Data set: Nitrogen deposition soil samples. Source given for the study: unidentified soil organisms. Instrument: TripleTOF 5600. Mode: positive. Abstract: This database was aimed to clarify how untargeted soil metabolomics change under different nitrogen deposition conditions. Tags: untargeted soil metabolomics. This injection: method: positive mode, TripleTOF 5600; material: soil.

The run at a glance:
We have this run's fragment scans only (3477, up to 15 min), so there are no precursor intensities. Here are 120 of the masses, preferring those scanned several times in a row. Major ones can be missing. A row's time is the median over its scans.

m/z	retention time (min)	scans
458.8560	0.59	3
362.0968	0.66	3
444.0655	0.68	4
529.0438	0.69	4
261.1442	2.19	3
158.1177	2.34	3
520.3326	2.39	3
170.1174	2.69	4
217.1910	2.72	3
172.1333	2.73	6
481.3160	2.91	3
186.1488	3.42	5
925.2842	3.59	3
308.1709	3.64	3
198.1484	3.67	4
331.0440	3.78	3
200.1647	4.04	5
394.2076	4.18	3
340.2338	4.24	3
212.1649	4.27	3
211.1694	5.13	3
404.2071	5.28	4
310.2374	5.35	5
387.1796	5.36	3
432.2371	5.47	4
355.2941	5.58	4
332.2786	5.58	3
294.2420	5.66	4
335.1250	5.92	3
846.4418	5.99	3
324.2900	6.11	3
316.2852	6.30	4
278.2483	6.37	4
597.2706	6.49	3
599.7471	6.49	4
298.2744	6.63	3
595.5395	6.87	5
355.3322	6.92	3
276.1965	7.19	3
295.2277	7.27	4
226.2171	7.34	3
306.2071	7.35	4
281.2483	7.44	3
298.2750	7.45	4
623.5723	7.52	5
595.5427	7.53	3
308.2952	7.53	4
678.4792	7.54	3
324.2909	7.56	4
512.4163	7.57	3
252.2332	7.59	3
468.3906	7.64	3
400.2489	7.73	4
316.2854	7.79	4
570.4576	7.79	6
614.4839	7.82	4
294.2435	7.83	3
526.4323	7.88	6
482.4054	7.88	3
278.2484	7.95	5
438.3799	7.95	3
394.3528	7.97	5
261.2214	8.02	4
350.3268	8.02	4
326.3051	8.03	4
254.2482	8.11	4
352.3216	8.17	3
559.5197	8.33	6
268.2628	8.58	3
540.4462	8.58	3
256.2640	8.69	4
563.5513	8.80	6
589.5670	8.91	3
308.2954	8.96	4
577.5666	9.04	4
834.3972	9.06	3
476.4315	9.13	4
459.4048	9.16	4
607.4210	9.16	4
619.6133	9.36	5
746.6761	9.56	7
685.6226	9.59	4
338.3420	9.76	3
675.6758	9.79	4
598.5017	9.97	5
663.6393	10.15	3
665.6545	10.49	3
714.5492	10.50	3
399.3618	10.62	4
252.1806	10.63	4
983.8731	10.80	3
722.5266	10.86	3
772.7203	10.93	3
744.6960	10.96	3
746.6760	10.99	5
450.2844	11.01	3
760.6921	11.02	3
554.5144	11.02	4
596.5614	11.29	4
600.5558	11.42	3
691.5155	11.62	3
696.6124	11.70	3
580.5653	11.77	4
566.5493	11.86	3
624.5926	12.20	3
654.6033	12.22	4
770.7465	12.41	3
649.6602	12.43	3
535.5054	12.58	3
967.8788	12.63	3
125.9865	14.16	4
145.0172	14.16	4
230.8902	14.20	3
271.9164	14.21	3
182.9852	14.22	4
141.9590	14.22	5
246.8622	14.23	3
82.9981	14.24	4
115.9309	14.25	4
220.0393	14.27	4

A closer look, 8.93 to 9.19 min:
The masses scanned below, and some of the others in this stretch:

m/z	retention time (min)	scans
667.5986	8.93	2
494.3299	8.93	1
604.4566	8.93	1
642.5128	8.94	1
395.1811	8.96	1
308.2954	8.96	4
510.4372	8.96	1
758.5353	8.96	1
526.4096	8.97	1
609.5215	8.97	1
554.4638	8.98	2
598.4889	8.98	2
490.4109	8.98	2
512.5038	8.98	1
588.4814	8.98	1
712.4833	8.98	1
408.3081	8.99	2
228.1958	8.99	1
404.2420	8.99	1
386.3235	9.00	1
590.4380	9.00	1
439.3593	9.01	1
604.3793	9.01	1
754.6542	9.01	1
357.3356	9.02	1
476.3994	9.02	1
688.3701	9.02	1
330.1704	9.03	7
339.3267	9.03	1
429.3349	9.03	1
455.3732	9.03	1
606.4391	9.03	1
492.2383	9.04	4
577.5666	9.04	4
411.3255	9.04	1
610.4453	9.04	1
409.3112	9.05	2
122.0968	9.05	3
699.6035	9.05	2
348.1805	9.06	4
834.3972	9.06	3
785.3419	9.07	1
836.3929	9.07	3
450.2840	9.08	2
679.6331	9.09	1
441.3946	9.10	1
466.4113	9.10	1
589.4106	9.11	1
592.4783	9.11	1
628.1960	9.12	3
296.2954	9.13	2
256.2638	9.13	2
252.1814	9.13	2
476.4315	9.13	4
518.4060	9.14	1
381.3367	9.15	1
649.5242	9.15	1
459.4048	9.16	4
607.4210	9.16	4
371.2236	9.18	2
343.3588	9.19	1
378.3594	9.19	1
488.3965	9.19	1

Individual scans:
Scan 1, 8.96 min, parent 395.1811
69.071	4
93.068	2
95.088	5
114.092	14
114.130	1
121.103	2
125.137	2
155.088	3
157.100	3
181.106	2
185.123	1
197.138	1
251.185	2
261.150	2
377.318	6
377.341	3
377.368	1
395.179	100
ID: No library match. No formula scored well. Low-mass fragments fit 121.103 C9H13+, 69.071 C5H9+.

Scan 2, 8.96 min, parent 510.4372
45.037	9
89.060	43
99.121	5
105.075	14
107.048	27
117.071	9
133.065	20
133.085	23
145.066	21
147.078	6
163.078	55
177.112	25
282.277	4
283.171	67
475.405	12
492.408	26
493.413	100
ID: Best ion formula, uncertain: C27H60NO7+. This scan alone may not settle the call. Estimated probability 0.75.
Peak formulas, by exact mass: 493.413 C27H57O7+ | 145.066 C10H9O+ | 133.065 C9H9O+ | 117.071 C9H9+ | 107.048 C7H7O+

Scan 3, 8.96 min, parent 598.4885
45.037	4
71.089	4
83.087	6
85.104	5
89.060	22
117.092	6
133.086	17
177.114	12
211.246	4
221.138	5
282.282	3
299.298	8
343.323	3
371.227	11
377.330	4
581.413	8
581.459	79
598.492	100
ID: Ion C31H68NO9+, likely [M+NH4]+ of C31H64O9; structure open. Estimated probability 0.93.
Possible structures for C31H64O9 [M+NH4]+ (probability): CCCCCCCCCCCCCCCOCCOCCOCCOCCOCCOCCOCCOCCO, p=0.49 | CC(C)CCCC(C)CCCC(C)CCOCCOCCOCCOCCOCCOCCOCCOCCO, p=0.05 | none of these, p=0.46
Peak formulas, by exact mass: 598.492 C31H68NO9+ precursor | 581.459 C31H65O9+ | 377.330 C21H45O5+ | 371.227 C16H35O9+ | 117.092 C6H13O2+ | 83.087 C6H11+

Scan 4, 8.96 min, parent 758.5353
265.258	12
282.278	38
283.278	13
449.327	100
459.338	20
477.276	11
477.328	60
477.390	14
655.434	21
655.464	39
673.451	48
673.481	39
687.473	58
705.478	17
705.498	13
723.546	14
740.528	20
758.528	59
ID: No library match. No formula scored well. Neutral losses: H2O to 740.528.

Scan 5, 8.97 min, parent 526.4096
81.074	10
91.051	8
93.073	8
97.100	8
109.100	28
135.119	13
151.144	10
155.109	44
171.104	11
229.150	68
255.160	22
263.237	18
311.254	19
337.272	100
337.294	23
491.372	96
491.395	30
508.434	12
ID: Best ion formula, uncertain: C30H56NO6+. This scan alone may not settle the call. Estimated probability 0.87.
Peak formulas, by exact mass: 491.372 C30H51O5+ | 337.272 C21H37O3+ | 263.237 C18H31O+ | 255.160 C14H23O4+ | 109.100 C8H13+ | 97.100 C7H13+

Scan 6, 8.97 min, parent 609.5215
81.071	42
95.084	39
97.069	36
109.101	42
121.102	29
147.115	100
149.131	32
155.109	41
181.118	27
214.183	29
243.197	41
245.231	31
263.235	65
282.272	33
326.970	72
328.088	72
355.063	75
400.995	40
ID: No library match. No formula scored well. Low-mass fragments fit 121.102 C9H13+, 81.071 C6H9+.

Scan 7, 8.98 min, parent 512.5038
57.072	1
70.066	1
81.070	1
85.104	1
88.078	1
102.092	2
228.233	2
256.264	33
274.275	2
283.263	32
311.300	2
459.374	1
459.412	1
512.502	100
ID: The ion is C32H66NO3+. Estimated probability 0.99.
Peak formulas, by exact mass: 512.502 C32H66NO3+ precursor | 283.263 C18H35O2+ | 274.275 C16H36NO2+ | 256.264 C16H34NO+ | 228.233 C14H30NO+ | 102.092 C5H12NO+

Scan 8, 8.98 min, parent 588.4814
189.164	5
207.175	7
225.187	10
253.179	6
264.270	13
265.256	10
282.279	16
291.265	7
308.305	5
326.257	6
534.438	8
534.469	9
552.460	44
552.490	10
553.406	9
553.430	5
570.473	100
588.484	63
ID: Ion C33H66NO7+, likely [M+H]+ of C33H65NO7; structure open. Estimated probability 0.94.
Peak formulas, by exact mass: 588.484 C33H66NO7+ precursor | 570.473 C33H64NO6+ | 552.460 C33H62NO5+ | 534.469 C30H64NO6+ | 534.438 C29H60NO7+ | 282.279 C18H36NO+ | 264.270 C18H34N+ | 253.179 C15H25O3+ | 225.187 C14H25O2+ | 207.175 C14H23O+ | 189.164 C14H21+

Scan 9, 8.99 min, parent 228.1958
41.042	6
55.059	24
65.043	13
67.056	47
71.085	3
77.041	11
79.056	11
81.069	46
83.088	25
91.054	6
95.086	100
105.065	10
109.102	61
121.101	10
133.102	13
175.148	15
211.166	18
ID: The ion is C13H26NO2+. Estimated probability 1.00.
Peak formulas, by exact mass: 175.148 C13H19+ | 133.102 C10H13+ | 121.101 C9H13+ | 109.102 C8H13+ | 95.086 C7H11+ | 91.054 C7H7+ | 81.069 C6H9+ | 67.056 C5H7+

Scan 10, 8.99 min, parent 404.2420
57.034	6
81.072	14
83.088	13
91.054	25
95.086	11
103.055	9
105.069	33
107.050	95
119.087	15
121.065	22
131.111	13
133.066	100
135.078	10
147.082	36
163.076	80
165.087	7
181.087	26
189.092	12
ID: The ion is C23H34NO5+. Estimated probability 0.98.
Peak formulas, by exact mass: 189.092 C12H13O2+ | 181.087 C10H13O3+ | 163.076 C10H11O2+ | 147.082 C10H11O+ | 133.066 C9H9O+ | 121.065 C8H9O+ | 119.087 C9H11+ | 107.050 C7H7O+ | 105.069 C8H9+ | 103.055 C8H7+ | 95.086 C7H11+ | 91.054 C7H7+ | 57.034 C3H5O+

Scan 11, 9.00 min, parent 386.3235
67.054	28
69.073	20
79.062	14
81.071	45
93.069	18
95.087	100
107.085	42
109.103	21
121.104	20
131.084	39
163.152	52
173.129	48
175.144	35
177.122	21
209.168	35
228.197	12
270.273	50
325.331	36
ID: Best ion formula, uncertain: C22H44NO4+. This scan alone may not settle the call.

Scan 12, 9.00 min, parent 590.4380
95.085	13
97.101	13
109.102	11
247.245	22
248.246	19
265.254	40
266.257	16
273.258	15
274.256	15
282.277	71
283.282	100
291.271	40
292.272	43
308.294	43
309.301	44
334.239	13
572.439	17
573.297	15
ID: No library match. No formula scored well. Low-mass fragments fit 109.102 C8H13+, 97.101 C7H13+.

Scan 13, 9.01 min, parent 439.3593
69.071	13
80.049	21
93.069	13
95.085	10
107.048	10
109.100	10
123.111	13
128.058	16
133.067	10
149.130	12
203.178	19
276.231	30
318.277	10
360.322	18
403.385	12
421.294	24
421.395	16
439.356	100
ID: Best ion formula, uncertain: C30H47O2+. This scan alone may not settle the call.

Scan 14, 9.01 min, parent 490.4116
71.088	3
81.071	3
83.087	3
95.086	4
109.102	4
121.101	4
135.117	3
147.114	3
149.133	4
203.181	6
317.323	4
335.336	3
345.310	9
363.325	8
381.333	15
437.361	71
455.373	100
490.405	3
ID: Tentatively the lipid MG 24:1;O2 (C27H52O6, [M+NH4]+). Estimated probability 0.54.
Peak formulas, by exact mass: 455.373 C27H51O5+ | 437.361 C27H49O4+ | 363.325 C24H43O2+ | 203.181 C15H23+

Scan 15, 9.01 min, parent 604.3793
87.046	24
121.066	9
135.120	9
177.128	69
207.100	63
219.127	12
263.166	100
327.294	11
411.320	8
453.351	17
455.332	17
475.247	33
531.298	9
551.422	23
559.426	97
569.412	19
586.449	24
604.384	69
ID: Tentatively Cc1cc(CCC(=O)OCCOCCOCCOC(=O)CCc2cc(C)c(O)c(C(C)(C)C)c2)cc(C(C)(C)C)c1O (C34H50O8, [M+NH4]+). Estimated probability 0.66. Likely class: Benzene and substituted derivatives. This scan alone may not settle the call.
Possible structures for C34H50O8 [M+NH4]+ (probability): Cc1cc(CCC(=O)OCCOCCOCCOC(=O)CCc2cc(C)c(O)c(C(C)(C)C)c2)cc(C(C)(C)C)c1O, p=0.66 | Cc1cc(O)c(C(C)(C)C)cc1CCC(=O)OCCOCCOCCOC(=O)CCc1cc(C(C)(C)C)c(O)cc1C, p=0.04 | none of these, p=0.30
Peak formulas, by exact mass: 604.384 C34H54NO8+ precursor | 531.298 C30H43O8+ | 455.332 C33H43O+ | 263.166 C16H23O3+ | 207.100 C12H15O3+ | 177.128 C12H17O+ | 121.066 C8H9O+ | 87.046 C4H7O2+

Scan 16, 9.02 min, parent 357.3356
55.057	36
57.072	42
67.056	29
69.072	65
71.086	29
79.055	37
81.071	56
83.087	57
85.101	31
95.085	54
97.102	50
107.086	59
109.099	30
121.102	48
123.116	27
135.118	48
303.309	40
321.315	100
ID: Ion C22H45O3+, likely [M+H]+ of C22H44O3; structure open. Estimated probability 0.91.
Possible structures for C22H44O3 [M+H]+ (probability): 22-hydroxydocosanoate, O=C(O)CCCCCCCCCCCCCCCCCCCCCO, p=0.30 | 9-hydroxydocosanoic acid, CCCCCCCCCCCCCC(O)CCCCCCCC(=O)O, p=0.03 | none of these, p=0.67
Peak formulas, by exact mass: 321.315 C22H41O+ | 135.118 C10H15+ | 123.116 C9H15+ | 121.102 C9H13+ | 107.086 C8H11+ | 97.102 C7H13+ | 95.085 C7H11+ | 85.101 C6H13+ | 83.087 C6H11+ | 81.071 C6H9+ | 79.055 C6H7+ | 71.086 C5H11+

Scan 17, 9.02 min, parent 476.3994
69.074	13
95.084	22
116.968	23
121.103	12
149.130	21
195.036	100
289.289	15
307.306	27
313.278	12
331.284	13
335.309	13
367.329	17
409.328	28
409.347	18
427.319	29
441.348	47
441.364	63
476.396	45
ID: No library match. No formula scored well. Neutral losses: H2O + NH3 to 441.364. Low-mass fragments fit 121.103 C9H13+.

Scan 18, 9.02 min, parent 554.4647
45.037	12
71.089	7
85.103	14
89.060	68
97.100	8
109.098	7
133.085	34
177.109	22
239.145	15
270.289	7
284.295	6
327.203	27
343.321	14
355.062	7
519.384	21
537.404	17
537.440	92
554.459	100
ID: Ion C29H64NO8+, likely [M+NH4]+ of C29H60O8; structure open. This scan alone may not settle the call. Estimated probability 0.89.
Possible structures for C29H60O8 [M+NH4]+ (probability): CCCCCCCCCCCCCCCOCCOCCOCCOCCOCCOCCOCCO, p=0.42 | CC(C)CCCC(C)CCCC(C)CCOCCOCCOCCOCCOCCOCCOCCO, p=0.04 | none of these, p=0.54
Peak formulas, by exact mass: 554.459 C29H64NO8+ precursor | 537.440 C29H61O8+ | 327.203 C14H31O8+ | 284.295 C18H38NO+ | 97.100 C7H13+

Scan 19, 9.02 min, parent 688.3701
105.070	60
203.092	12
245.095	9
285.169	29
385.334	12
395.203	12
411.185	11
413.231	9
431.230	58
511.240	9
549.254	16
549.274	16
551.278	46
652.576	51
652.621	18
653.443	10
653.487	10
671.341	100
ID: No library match. Ranked ion formulas (unconfirmed): C37H54NO11+ 0.34; C43H50N3O5+ 0.08. Neutral losses: NH3 to 671.341. Low-mass fragments fit 105.070 C8H9+.

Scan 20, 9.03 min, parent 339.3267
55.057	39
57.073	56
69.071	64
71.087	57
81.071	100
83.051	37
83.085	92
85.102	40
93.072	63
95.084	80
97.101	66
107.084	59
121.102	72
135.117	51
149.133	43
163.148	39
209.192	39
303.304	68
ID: Ion C22H43O2+, likely [M+H]+ of C22H42O2; structure open. Estimated probability 0.83.
Peak formulas, by exact mass: 303.304 C22H39+ | 209.192 C14H25O+ | 163.148 C12H19+ | 149.133 C11H17+ | 135.117 C10H15+ | 121.102 C9H13+ | 97.101 C7H13+ | 95.084 C7H11+ | 85.102 C6H13+ | 83.085 C6H11+ | 81.071 C6H9+ | 71.087 C5H11+ | 69.071 C5H9+

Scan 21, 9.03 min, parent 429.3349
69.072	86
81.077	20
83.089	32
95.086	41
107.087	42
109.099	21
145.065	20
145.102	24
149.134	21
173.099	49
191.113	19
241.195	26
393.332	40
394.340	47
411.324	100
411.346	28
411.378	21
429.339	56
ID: The ion is C28H45O3+. Estimated probability 0.92.
Peak formulas, by exact mass: 429.339 C28H45O3+ precursor | 411.324 C28H43O2+ | 241.195 C18H25+ | 149.134 C11H17+ | 145.102 C11H13+ | 145.065 C10H9O+ | 95.086 C7H11+ | 69.072 C5H9+

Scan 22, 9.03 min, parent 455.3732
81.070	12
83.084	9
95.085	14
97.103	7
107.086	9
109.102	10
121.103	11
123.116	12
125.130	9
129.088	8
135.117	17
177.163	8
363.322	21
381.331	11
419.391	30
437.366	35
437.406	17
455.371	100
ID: Appears at about the same time as scan 14, and together they fit one molecule, C27H52O6, as [M+NH4]+ there and [M+H-H2O]+ here. So this ion is probably C27H51O5+.
Possible structures for C27H50O5 [M+H]+ (probability): CC(=CCCC(=O)CC(=O)OCC(O)CO)CCCC(C)CCCC(C)CCCC(C)C, p=0.15 | none of these, p=0.85
Peak formulas, by exact mass: 455.371 C27H51O5+ precursor | 437.366 C27H49O4+ | 177.163 C13H21+ | 135.117 C10H15+ | 123.116 C9H15+ | 121.103 C9H13+ | 109.102 C8H13+ | 107.086 C8H11+ | 97.103 C7H13+ | 95.085 C7H11+ | 83.084 C6H11+ | 81.070 C6H9+

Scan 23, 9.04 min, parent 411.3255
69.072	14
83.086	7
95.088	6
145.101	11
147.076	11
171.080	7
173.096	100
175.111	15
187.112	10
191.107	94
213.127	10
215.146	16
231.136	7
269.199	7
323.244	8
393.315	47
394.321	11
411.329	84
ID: The ion is C28H43O2+. Estimated probability 1.00.
Peak formulas, by exact mass: 411.329 C28H43O2+ precursor | 393.315 C28H41O+ | 213.127 C15H17O+ | 191.107 C12H15O2+ | 187.112 C13H15O+ | 175.111 C12H15O+ | 173.096 C12H13O+ | 171.080 C12H11O+ | 145.101 C11H13+ | 83.086 C6H11+

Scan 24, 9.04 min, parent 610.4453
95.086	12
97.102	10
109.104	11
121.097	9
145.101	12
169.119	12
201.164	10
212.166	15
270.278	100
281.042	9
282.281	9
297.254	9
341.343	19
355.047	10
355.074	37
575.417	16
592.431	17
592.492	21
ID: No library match. No formula scored well. Low-mass fragments fit 97.102 C7H13+, 95.086 C7H11+.

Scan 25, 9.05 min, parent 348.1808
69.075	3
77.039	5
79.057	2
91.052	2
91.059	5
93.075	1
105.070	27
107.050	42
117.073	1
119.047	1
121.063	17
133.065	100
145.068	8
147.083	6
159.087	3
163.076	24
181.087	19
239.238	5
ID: Ion C19H26NO5+, likely [M+NH4]+ of C19H22O5; structure open. Estimated probability 0.74.
Possible structures for C19H22O5 [M+NH4]+ (probability): OCC(O)COc1ccc(Cc2ccc(OCC3CO3)cc2)cc1, p=0.14 | OCC(O)COc1ccccc1Cc1ccccc1OCC1CO1, p=0.06 | OCC(O)COc1ccccc1Cc1ccc(OCC2CO2)cc1, p=0.05 | none of these, p=0.75
Peak formulas, by exact mass: 181.087 C10H13O3+ | 163.076 C10H11O2+ | 133.065 C9H9O+ | 121.063 C8H9O+ | 107.050 C7H7O+ | 105.070 C8H9+ | 77.039 C6H5+

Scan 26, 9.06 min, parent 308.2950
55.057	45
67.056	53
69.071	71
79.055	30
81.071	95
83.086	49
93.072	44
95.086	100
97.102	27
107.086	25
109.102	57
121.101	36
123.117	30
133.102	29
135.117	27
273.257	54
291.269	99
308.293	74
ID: The ion is C20H38NO+. Estimated probability 1.00.
Peak formulas, by exact mass: 308.293 C20H38NO+ precursor | 291.269 C20H35O+ | 273.257 C20H33+ | 135.117 C10H15+ | 133.102 C10H13+ | 123.117 C9H15+ | 121.101 C9H13+ | 109.102 C8H13+ | 107.086 C8H11+ | 97.102 C7H13+ | 95.086 C7H11+ | 83.086 C6H11+ | 81.071 C6H9+ | 79.055 C6H7+ | 69.071 C5H9+

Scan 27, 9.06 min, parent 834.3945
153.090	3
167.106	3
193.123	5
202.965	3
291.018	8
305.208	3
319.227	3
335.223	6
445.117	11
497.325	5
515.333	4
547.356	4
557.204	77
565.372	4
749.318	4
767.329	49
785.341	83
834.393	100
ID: Best ion formula, uncertain: C41H66Cl2NO12+. Estimated probability 0.57.
Possible structures for C41H62Cl2O12 [M+NH4]+ (probability): COC1CC(CC2OC(C(C)C(=O)O)C(C)CC2C)OC2(OC(C)(C3CCC(C)(C(O)C(OC)C(C)OC(=O)c4c(C)c(Cl)cc(Cl)c4O)O3)CC2C)C1C, p=0.20 | none of these, p=0.80
Peak formulas, by exact mass: 834.393 C41H66Cl2NO12+ precursor | 785.341 C40H59Cl2O11+ | 767.329 C40H57Cl2O10+ | 749.318 C40H55Cl2O9+ | 565.372 C32H53O8+ | 557.204 C28H39Cl2O7+ | 547.356 C33H52ClO4+ | 335.223 C20H31O4+ | 319.227 C20H31O3+ | 291.018 C12H13Cl2O4+ | 193.123 C12H17O2+ | 153.090 C9H13O2+

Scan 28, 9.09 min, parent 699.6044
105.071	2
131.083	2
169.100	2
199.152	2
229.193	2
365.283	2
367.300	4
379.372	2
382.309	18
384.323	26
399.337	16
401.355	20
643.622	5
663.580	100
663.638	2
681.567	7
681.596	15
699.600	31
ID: Best ion formula, uncertain: C44H79N2O4+. Another ion of the same compound would help confirm this. Estimated probability 0.54.
Peak formulas, by exact mass: 699.600 C44H79N2O4+ precursor | 681.596 C44H77N2O3+ | 663.580 C44H75N2O2+ | 401.355 C26H45N2O+ | 399.337 C26H43N2O+ | 382.309 C26H40NO+

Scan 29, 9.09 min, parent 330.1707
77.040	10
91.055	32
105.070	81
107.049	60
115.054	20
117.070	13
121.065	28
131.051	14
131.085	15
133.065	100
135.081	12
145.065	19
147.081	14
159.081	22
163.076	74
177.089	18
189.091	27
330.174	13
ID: Tentative: 2,2`-{Methylenebis[(4,1-phenylene)oxymethylene]}bis(oxirane) (C19H20O4, [M+NH4]+), c1cc(OCC2CO2)ccc1Cc1ccc(OCC2CO2)cc1, or a close isomer.
Peak formulas, by exact mass: 330.174 C19H24NO4+ precursor | 189.091 C12H13O2+ | 163.076 C10H11O2+ | 159.081 C11H11O+ | 147.081 C10H11O+ | 145.065 C10H9O+ | 133.065 C9H9O+ | 121.065 C8H9O+ | 117.070 C9H9+ | 115.054 C9H7+ | 107.049 C7H7O+ | 91.055 C7H7+ | 77.040 C6H5+

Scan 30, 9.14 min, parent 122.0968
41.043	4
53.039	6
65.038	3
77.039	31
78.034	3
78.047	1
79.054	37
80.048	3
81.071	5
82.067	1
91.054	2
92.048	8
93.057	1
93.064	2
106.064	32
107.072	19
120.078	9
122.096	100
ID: Ion C8H12N+, likely [M+H]+ of C8H11N; structure open. Estimated probability 0.98.
Possible structures for C8H11N [M+H]+ (probability): 2,4,6-Trimethylpyridine, Cc1cc(C)nc(C)c1, p=0.15 | 2,3,6-trimethylpyridine, Cc1ccc(C)c(C)n1, p=0.06 | 2,3,5-Trimethylpyridine, Cc1cnc(C)c(C)c1, p=0.04 | none of these, p=0.75
Peak formulas, by exact mass: 122.096 C8H12N+ precursor | 106.064 C7H8N+ | 92.048 C6H6N+ | 91.054 C7H7+ | 81.071 C6H9+ | 80.048 C5H6N+ | 79.054 C6H7+ | 78.034 C5H4N+ | 77.039 C6H5+ | 65.038 C5H5+ | 53.039 C4H5+

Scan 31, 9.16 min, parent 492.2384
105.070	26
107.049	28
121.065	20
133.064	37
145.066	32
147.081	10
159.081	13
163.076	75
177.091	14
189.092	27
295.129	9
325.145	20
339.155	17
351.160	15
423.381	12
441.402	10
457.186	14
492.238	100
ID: Ion C29H34NO6+, likely [M+NH4]+ of C29H30O6; structure open. Estimated probability 0.93.
Possible structures for C29H30O6 [M+NH4]+ (probability): c1ccc(OCC2CO2)c(Cc2cccc(Cc3ccccc3OCC3CO3)c2OCC2CO2)c1, p=0.09 | CC(c1ccc(OCC2CO2)cc1)(c1ccc(OCC2CO2)cc1)c1ccc(OCC2CO2)cc1, p=0.06 | c1cc(OCC2CO2)ccc1Cc1ccc(Cc2ccc(OCC3CO3)cc2)c(OCC2CO2)c1, p=0.04 | none of these, p=0.81
Peak formulas, by exact mass: 492.238 C29H34NO6+ precursor | 351.160 C22H23O4+ | 325.145 C20H21O4+ | 189.092 C12H13O2+ | 177.091 C11H13O2+ | 163.076 C10H11O2+ | 159.081 C11H11O+ | 147.081 C10H11O+ | 145.066 C10H9O+ | 133.064 C9H9O+ | 121.065 C8H9O+ | 107.049 C7H7O+ | 105.070 C8H9+

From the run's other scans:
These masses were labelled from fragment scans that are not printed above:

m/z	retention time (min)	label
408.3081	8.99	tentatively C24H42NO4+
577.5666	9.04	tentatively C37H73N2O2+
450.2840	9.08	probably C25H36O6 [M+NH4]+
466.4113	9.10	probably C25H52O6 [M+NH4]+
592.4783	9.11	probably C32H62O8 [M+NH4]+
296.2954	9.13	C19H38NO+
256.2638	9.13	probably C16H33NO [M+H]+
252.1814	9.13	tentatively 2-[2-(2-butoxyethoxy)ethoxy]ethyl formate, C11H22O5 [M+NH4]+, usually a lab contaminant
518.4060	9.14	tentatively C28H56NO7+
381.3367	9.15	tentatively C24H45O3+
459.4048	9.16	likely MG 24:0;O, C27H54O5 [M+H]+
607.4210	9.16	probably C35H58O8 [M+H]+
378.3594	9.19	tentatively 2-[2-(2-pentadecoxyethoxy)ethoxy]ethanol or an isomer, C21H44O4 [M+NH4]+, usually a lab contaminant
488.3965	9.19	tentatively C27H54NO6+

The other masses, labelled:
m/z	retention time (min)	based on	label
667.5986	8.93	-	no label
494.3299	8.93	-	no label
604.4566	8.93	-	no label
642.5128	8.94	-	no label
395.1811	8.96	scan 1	no label
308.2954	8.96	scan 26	C20H38NO+
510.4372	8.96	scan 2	tentatively C27H60NO7+
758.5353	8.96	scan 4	no label
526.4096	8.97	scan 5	tentatively C30H56NO6+
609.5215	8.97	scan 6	no label
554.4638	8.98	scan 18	probably C29H60O8 [M+NH4]+
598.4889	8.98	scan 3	probably C31H64O9 [M+NH4]+
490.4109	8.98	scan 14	tentatively MG 24:1;O2, C27H52O6 [M+NH4]+
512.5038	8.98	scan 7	C32H66NO3+
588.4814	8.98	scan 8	probably C33H65NO7 [M+H]+
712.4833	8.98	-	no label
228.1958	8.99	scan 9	C13H26NO2+
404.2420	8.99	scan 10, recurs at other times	C23H34NO5+ (perhaps background, or a peak's tail)
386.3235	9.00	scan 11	tentatively C22H44NO4+
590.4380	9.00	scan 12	no label
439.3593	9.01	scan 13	tentatively C30H47O2+
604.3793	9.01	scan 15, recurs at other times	tentatively Cc1cc(CCC(=O)OCCOCCOCCOC(=O)CCc2cc(C)c(O)c(C(C)(C)C)c2)cc(C(C)(C)C)c1O, C34H50O8 [M+NH4]+, usually a lab contaminant (perhaps background, or a peak's tail)
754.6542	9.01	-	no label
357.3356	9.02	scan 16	probably C22H44O3 [M+H]+
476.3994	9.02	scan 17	no label
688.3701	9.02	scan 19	no label
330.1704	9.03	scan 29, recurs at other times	tentatively 2,2`-{Methylenebis[(4,1-phenylene)oxymethylene]}bis(oxirane) or an isomer, C19H20O4 [M+NH4]+, usually a lab contaminant (perhaps background, or a peak's tail)
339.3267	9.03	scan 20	probably C22H42O2 [M+H]+
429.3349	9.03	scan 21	C28H45O3+
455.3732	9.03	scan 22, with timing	probably [M+H-H2O]+ of the molecule that gives 490.4109 (tentatively MG 24:1;O2)
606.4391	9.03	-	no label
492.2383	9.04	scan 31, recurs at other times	probably C29H30O6 [M+NH4]+ (perhaps background, or a peak's tail)
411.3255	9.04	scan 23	C28H43O2+
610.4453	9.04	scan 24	no label
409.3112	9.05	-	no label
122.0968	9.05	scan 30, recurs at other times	probably C8H11N [M+H]+ (perhaps background, or a peak's tail)
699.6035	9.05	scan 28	tentatively C44H79N2O4+
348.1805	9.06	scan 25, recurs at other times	probably C19H22O5 [M+NH4]+ (perhaps background, or a peak's tail)
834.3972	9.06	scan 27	tentatively C41H66Cl2NO12+
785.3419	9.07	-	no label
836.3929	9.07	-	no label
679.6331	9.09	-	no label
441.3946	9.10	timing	probably [M+H-H2O]+ of the molecule that gives 459.4048 (likely MG 24:0;O)
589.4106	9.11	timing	probably [M+H-H2O]+ of the molecule that gives 607.4210 (C35H58O8)
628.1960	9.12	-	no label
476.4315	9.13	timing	probably [M+NH4]+ of the molecule that gives 459.4048 (likely MG 24:0;O)
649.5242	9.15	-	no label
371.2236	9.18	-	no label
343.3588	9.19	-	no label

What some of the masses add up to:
- At 8.98 min, 2 masses probably come from one molecule, tentatively MG 24:1;O2 (C27H52O6): 490.4109 [M+NH4]+ and 455.3732 [M+H-H2O]+.
- At 9.16 min, 3 masses probably come from one molecule, likely MG 24:0;O (C27H54O5): 459.4048 [M+H]+, 476.4315 [M+NH4]+ and 441.3946 [M+H-H2O]+.
- At 9.16 min, 2 masses probably come from one molecule, C35H58O8: 607.4210 [M+H]+ and 589.4106 [M+H-H2O]+.